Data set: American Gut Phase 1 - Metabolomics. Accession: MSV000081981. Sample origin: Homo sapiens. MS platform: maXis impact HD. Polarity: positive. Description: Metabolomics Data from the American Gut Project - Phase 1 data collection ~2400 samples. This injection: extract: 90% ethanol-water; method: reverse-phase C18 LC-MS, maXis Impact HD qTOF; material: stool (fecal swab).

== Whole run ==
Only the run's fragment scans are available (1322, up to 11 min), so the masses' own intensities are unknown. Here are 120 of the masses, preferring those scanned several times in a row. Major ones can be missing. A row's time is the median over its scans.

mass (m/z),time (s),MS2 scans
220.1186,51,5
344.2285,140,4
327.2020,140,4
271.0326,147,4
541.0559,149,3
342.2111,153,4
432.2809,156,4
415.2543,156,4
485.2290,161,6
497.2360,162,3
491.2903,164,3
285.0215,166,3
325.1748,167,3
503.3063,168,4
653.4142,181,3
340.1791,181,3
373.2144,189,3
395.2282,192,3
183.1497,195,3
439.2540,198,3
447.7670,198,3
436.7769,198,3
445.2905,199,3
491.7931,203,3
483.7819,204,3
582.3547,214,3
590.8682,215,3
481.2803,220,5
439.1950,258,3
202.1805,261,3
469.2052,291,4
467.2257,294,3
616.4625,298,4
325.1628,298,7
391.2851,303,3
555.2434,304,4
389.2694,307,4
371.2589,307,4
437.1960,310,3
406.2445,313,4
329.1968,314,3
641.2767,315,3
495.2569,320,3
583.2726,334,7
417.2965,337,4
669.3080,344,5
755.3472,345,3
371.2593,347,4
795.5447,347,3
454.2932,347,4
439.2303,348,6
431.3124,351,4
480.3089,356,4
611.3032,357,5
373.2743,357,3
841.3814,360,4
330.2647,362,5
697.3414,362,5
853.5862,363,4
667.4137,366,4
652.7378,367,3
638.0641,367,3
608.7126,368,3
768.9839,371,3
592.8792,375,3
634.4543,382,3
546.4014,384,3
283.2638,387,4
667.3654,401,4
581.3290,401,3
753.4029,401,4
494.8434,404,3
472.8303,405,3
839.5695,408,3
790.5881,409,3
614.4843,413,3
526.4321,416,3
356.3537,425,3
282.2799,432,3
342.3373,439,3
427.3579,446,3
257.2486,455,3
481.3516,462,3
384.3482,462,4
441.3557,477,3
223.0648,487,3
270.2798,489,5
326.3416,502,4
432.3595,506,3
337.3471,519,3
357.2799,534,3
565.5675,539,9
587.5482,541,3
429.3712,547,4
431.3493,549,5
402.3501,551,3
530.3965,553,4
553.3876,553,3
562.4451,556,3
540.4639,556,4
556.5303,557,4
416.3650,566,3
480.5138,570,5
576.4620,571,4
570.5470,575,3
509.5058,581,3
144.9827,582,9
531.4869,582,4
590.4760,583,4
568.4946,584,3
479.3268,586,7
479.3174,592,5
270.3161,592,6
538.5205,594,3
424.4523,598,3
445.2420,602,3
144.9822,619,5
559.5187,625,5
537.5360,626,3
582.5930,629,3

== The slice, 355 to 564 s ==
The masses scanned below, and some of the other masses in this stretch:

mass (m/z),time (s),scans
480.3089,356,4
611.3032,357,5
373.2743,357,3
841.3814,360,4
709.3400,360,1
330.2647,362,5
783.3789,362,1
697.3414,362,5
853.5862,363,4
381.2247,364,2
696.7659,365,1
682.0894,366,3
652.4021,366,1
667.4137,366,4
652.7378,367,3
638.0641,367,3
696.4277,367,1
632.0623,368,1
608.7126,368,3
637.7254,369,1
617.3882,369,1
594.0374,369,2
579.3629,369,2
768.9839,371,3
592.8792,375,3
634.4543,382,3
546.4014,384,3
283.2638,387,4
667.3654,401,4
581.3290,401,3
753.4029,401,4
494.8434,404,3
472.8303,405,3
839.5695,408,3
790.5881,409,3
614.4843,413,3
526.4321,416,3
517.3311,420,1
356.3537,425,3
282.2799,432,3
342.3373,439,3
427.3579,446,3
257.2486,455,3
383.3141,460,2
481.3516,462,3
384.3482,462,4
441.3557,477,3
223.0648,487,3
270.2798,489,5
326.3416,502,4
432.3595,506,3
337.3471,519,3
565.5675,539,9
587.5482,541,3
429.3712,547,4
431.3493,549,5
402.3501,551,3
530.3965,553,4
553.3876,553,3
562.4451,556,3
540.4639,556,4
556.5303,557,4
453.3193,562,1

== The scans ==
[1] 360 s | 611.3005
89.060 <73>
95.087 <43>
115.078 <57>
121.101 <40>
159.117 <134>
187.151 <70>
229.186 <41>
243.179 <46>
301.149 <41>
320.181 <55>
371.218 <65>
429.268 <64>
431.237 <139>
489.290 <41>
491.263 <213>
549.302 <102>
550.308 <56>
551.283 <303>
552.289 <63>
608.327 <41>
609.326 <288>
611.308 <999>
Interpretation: Ion formula probably C29H48NaO12+. This scan alone may not settle the call.
Assigned peaks: 89.060: C4H9O2+; 121.101: C9H13+; 159.117: C12H15+; 301.149: C11H25O9+; 429.268: C19H41O10+; 489.290: C21H45O12+; 549.302: C28H46NaO9+ (loss of CH2O3); 551.283: C27H44NaO10+ (loss of C2H4O2); 611.308: C29H48NaO12+ (precursor)

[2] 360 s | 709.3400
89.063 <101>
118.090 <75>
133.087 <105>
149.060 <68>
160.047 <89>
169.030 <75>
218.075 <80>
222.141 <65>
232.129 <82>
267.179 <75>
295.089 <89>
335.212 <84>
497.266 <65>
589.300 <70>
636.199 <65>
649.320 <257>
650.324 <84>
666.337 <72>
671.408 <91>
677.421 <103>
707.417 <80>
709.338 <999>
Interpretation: Ion formula probably C34H54NaO14+. This scan alone may not settle the call.

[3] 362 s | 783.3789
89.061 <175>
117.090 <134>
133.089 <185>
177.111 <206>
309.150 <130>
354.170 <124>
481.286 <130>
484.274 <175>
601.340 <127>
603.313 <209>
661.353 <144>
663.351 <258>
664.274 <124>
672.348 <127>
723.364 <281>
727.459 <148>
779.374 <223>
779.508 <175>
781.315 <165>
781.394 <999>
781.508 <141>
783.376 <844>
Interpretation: Fragments with one fitting formula: 89.061 C4H9O2+. Often a marker: 89.061 (polyethylene glycol unit); isomers are possible.

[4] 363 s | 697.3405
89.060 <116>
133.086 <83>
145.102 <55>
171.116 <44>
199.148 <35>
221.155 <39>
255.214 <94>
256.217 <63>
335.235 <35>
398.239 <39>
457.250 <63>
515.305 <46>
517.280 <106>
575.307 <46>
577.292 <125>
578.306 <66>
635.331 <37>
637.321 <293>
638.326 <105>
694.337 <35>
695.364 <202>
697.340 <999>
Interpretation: Ion formula probably C33H54NaO14+. This scan alone may not settle the call.
Assigned peaks: 89.060: C4H9O2+; 145.102: C11H13+; 199.148: C15H19+; 221.155: C14H21O2+; 335.235: C22H32NaO+; 517.280: C27H42NaO8+; 578.306: C29H47NaO10+•; 635.331: C30H51O14+ (loss of C3H3Na); 637.321: C31H50NaO12+ (loss of C2H4O2); 697.340: C33H54NaO14+ (precursor)

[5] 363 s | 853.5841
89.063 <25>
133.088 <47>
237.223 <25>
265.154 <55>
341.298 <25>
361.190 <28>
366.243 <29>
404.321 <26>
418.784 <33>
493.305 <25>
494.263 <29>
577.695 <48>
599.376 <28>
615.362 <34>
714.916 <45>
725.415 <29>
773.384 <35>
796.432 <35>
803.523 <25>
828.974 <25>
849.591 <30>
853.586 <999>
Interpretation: Ion formula probably C42H86NaO15+. This ion alone may not settle the call.

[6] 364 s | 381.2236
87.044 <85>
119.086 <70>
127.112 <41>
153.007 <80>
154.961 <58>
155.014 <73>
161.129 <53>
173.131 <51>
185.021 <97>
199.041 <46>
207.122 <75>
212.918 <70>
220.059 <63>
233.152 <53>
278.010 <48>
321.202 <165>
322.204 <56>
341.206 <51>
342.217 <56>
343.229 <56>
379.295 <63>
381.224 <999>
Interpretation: Ion formula probably C19H34NaO6+. This scan alone may not settle the call.

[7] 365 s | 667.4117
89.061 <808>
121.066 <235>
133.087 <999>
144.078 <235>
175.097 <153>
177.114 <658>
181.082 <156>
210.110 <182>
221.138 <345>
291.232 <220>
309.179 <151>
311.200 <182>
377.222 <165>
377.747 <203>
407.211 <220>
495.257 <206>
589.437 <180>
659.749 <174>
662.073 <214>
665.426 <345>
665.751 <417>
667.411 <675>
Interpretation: Fragments with one fitting formula: 121.066 C8H9O+, 89.061 C4H9O2+. Often a marker: 89.061 (polyethylene glycol unit); isomers are possible.

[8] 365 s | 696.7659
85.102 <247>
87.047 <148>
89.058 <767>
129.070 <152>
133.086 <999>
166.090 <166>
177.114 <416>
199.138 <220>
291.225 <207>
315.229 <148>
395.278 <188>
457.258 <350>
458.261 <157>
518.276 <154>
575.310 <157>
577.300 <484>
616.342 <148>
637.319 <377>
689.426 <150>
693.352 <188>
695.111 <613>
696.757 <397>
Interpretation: Fragments with one fitting formula: 129.070 C10H9+, 85.102 C6H13+.

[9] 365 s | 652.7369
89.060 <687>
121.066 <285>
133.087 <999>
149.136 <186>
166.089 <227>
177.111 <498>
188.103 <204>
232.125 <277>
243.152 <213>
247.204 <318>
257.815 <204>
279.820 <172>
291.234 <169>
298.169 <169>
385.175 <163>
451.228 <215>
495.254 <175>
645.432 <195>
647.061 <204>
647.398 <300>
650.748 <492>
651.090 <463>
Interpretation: Fragments with one fitting formula: 121.066 C8H9O+, 89.060 C4H9O2+. Often a marker: 89.060 (polyethylene glycol unit); isomers are possible.

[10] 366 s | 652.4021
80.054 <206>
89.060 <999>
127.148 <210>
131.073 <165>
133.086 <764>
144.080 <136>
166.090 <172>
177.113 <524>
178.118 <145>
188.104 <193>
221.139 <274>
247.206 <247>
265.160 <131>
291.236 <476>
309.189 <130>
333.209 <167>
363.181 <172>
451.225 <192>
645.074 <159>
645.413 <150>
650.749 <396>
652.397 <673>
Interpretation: Fragments with one fitting formula: 127.148 C9H19+, 89.060 C4H9O2+. Often a marker: 89.060 (polyethylene glycol unit); isomers are possible.

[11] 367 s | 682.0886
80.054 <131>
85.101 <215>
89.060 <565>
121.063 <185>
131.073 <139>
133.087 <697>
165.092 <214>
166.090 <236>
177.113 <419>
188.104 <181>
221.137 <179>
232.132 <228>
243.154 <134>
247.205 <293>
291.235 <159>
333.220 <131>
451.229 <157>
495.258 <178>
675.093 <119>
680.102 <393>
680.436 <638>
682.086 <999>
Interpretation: Fragments with one fitting formula: 165.092 C10H13O2+, 89.060 C4H9O2+, 85.101 C6H13+. Often a marker: 89.060 (polyethylene glycol unit); isomers are possible.

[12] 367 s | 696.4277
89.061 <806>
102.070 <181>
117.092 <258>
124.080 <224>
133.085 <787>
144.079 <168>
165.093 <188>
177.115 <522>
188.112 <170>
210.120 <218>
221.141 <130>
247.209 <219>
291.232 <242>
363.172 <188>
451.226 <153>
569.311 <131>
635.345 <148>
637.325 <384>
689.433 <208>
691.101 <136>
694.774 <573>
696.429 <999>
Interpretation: Fragments with one fitting formula: 117.092 C6H13O2+, 89.061 C4H9O2+. Often a marker: 89.061 (polyethylene glycol unit); isomers are possible.

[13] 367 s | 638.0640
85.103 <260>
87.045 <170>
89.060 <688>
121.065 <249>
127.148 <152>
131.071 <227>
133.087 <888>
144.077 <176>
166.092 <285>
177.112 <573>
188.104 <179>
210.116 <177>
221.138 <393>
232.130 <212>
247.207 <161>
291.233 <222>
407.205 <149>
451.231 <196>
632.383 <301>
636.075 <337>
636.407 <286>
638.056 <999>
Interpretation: Fragments with one fitting formula: 131.071 C6H11O3+, 127.148 C9H19+, 121.065 C8H9O+, 89.060 C4H9O2+, 87.045 C4H7O2+. Often a marker: 89.060 (polyethylene glycol unit); isomers are possible.

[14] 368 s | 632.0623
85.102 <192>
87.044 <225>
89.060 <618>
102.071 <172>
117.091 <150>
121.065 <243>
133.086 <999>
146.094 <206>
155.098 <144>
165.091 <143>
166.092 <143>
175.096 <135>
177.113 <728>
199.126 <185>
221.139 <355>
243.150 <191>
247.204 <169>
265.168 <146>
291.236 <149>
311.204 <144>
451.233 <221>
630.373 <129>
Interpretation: Fragments with one fitting formula: 89.060 C4H9O2+, 87.044 C4H7O2+, 85.102 C6H13+. Often a marker: 89.060 (polyethylene glycol unit); isomers are possible.

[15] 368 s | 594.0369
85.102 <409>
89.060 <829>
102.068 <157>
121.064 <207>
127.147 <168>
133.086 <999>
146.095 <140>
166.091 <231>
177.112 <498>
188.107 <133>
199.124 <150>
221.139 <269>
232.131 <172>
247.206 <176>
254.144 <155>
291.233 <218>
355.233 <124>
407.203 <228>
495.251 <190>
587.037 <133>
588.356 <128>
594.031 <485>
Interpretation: Fragments with one fitting formula: 89.060 C4H9O2+, 85.102 C6H13+. Often a marker: 89.060 (polyethylene glycol unit); isomers are possible.

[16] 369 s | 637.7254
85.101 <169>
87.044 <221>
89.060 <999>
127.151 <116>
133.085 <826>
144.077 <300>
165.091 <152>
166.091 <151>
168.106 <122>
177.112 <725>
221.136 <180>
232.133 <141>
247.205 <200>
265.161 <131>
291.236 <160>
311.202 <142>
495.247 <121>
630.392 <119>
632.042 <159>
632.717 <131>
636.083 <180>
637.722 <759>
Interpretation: Fragments with one fitting formula: 144.077 C5H10N3O2+, 89.060 C4H9O2+, 87.044 C4H7O2+, 85.101 C6H13+. Often a marker: 89.060 (polyethylene glycol unit); isomers are possible.

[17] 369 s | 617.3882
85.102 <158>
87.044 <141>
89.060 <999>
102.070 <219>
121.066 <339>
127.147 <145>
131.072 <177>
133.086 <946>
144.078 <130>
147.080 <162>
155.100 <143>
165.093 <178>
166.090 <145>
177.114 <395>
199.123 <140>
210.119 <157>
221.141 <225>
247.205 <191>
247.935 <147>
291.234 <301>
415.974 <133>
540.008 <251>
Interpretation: Fragments with one fitting formula: 121.066 C8H9O+, 89.060 C4H9O2+, 87.044 C4H7O2+, 85.102 C6H13+. Often a marker: 89.060 (polyethylene glycol unit); isomers are possible.

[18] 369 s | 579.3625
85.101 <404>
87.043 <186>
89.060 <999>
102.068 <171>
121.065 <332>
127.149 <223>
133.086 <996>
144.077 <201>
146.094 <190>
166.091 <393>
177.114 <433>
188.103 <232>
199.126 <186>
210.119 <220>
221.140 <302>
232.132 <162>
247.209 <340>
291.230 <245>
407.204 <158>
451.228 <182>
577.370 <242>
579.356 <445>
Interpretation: Fragments with one fitting formula: 127.149 C9H19+, 121.065 C8H9O+, 89.060 C4H9O2+, 85.101 C6H13+. Often a marker: 89.060 (polyethylene glycol unit); isomers are possible.

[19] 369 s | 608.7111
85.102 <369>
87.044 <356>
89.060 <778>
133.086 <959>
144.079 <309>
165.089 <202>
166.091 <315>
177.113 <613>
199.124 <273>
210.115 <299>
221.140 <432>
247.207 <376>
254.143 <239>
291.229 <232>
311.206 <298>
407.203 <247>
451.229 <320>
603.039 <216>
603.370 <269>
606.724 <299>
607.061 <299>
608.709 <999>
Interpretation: Fragments with one fitting formula: 89.060 C4H9O2+, 87.044 C4H7O2+, 85.102 C6H13+. Often a marker: 89.060 (polyethylene glycol unit); isomers are possible.

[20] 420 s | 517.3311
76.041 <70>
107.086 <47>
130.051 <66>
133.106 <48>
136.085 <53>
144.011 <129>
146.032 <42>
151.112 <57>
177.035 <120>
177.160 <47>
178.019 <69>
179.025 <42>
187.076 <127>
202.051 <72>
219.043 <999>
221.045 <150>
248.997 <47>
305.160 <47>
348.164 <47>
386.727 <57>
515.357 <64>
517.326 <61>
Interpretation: Candidate ion formulas, none certain: C26H49N2O6S+ 0.26. Fragments with one fitting formula: 130.051 C5H8NO3+.

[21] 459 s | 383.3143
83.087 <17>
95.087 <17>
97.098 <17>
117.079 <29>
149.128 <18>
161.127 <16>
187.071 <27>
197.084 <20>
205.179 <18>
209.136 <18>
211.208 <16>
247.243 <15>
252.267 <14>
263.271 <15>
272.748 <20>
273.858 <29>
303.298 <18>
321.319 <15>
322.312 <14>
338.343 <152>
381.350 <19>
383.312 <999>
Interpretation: Ion formula C21H44NaO4+; adduct and structure open. This ion alone may not settle the call.

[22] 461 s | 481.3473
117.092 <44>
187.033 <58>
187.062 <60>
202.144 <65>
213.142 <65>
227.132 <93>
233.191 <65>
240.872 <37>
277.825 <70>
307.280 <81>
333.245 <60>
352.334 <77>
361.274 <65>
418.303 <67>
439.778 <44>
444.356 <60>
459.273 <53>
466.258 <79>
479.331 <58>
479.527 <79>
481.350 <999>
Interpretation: Ion formula probably C26H50NaO6+. This ion alone may not settle the call.

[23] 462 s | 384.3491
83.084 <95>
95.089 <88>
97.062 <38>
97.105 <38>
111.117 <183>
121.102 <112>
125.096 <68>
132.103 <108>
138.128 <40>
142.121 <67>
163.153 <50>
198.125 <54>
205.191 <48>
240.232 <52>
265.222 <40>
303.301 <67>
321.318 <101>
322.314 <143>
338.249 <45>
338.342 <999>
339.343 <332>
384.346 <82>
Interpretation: Ion formula probably C23H46NO3+.
Assigned peaks: 111.117: C8H15+; 121.102: C9H13+; 125.096: C8H13O+; 132.103: C6H14NO2+; 240.232: C15H30NO+; 321.318: C22H41O+ (loss of CH5NO2); 338.342: C22H44NO+ (loss of CH2O2); 384.346: C23H46NO3+ (precursor)

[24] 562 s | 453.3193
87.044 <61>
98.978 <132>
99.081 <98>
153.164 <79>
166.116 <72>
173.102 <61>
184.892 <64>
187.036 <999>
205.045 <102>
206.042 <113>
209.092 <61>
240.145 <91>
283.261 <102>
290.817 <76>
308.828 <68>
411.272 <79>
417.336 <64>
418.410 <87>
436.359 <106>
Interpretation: Fragments with one fitting formula: 153.164 C11H21+, 87.044 C4H7O2+.

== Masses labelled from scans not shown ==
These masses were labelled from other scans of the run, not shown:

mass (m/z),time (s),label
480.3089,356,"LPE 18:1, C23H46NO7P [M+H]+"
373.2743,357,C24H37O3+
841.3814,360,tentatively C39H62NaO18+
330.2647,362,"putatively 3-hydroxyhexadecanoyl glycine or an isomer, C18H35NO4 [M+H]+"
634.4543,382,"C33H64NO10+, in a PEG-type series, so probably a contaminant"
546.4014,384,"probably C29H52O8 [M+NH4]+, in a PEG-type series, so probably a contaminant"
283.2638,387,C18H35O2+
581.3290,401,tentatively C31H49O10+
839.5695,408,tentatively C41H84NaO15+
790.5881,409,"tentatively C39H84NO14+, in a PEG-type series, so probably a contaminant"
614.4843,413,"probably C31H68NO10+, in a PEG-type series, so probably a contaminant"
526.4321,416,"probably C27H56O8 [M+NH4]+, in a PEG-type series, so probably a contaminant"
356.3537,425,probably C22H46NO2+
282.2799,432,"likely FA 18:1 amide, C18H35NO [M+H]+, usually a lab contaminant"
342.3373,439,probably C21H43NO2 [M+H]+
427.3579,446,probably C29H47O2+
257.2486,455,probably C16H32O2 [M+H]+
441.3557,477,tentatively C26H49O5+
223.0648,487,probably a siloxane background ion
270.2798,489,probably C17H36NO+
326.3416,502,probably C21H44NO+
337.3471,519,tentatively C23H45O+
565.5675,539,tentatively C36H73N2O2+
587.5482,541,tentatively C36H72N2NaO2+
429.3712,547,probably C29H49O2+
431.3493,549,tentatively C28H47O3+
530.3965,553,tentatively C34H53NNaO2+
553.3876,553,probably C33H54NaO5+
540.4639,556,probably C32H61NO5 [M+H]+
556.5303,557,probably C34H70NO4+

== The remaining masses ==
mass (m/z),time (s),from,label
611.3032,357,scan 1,tentatively C29H48NaO12+
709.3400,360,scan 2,tentatively C34H54NaO14+
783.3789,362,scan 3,no label
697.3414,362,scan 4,tentatively C33H54NaO14+
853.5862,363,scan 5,tentatively C42H86NaO15+
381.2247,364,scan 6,tentatively C19H34NaO6+
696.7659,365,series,"probably an ethoxylated polymer, in a series with steps of C2H4O"
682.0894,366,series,"probably an ethoxylated polymer, in a series with steps of C2H4O"
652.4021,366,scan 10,no label
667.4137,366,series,"probably an ethoxylated polymer, in a series with steps of C2H4O"
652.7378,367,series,"probably an ethoxylated polymer, in a series with steps of C2H4O"
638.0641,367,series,"probably an ethoxylated polymer, in a series with steps of C2H4O"
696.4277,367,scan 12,no label
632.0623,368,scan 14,no label
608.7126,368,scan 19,no label
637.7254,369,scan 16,no label
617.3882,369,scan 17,no label
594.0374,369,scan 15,no label
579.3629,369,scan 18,no label
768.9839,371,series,"probably an ethoxylated polymer, in a series with steps of C2H4O"
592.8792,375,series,"probably an ethoxylated polymer, in a series with steps of C2H4O"
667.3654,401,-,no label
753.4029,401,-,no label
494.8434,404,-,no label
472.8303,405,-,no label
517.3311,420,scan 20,no label
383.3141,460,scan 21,probably C21H44NaO4+
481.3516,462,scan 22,tentatively C26H50NaO6+
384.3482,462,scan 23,tentatively C23H46NO3+
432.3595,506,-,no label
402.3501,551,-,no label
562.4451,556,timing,probably [M+Na]+ of the molecule that gives 540.4639 (C32H61NO5)
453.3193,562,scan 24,no label

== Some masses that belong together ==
- At 556 s, 2 masses probably come from one molecule, C32H61NO5: 540.4639 [M+H]+ and 562.4451 [M+Na]+.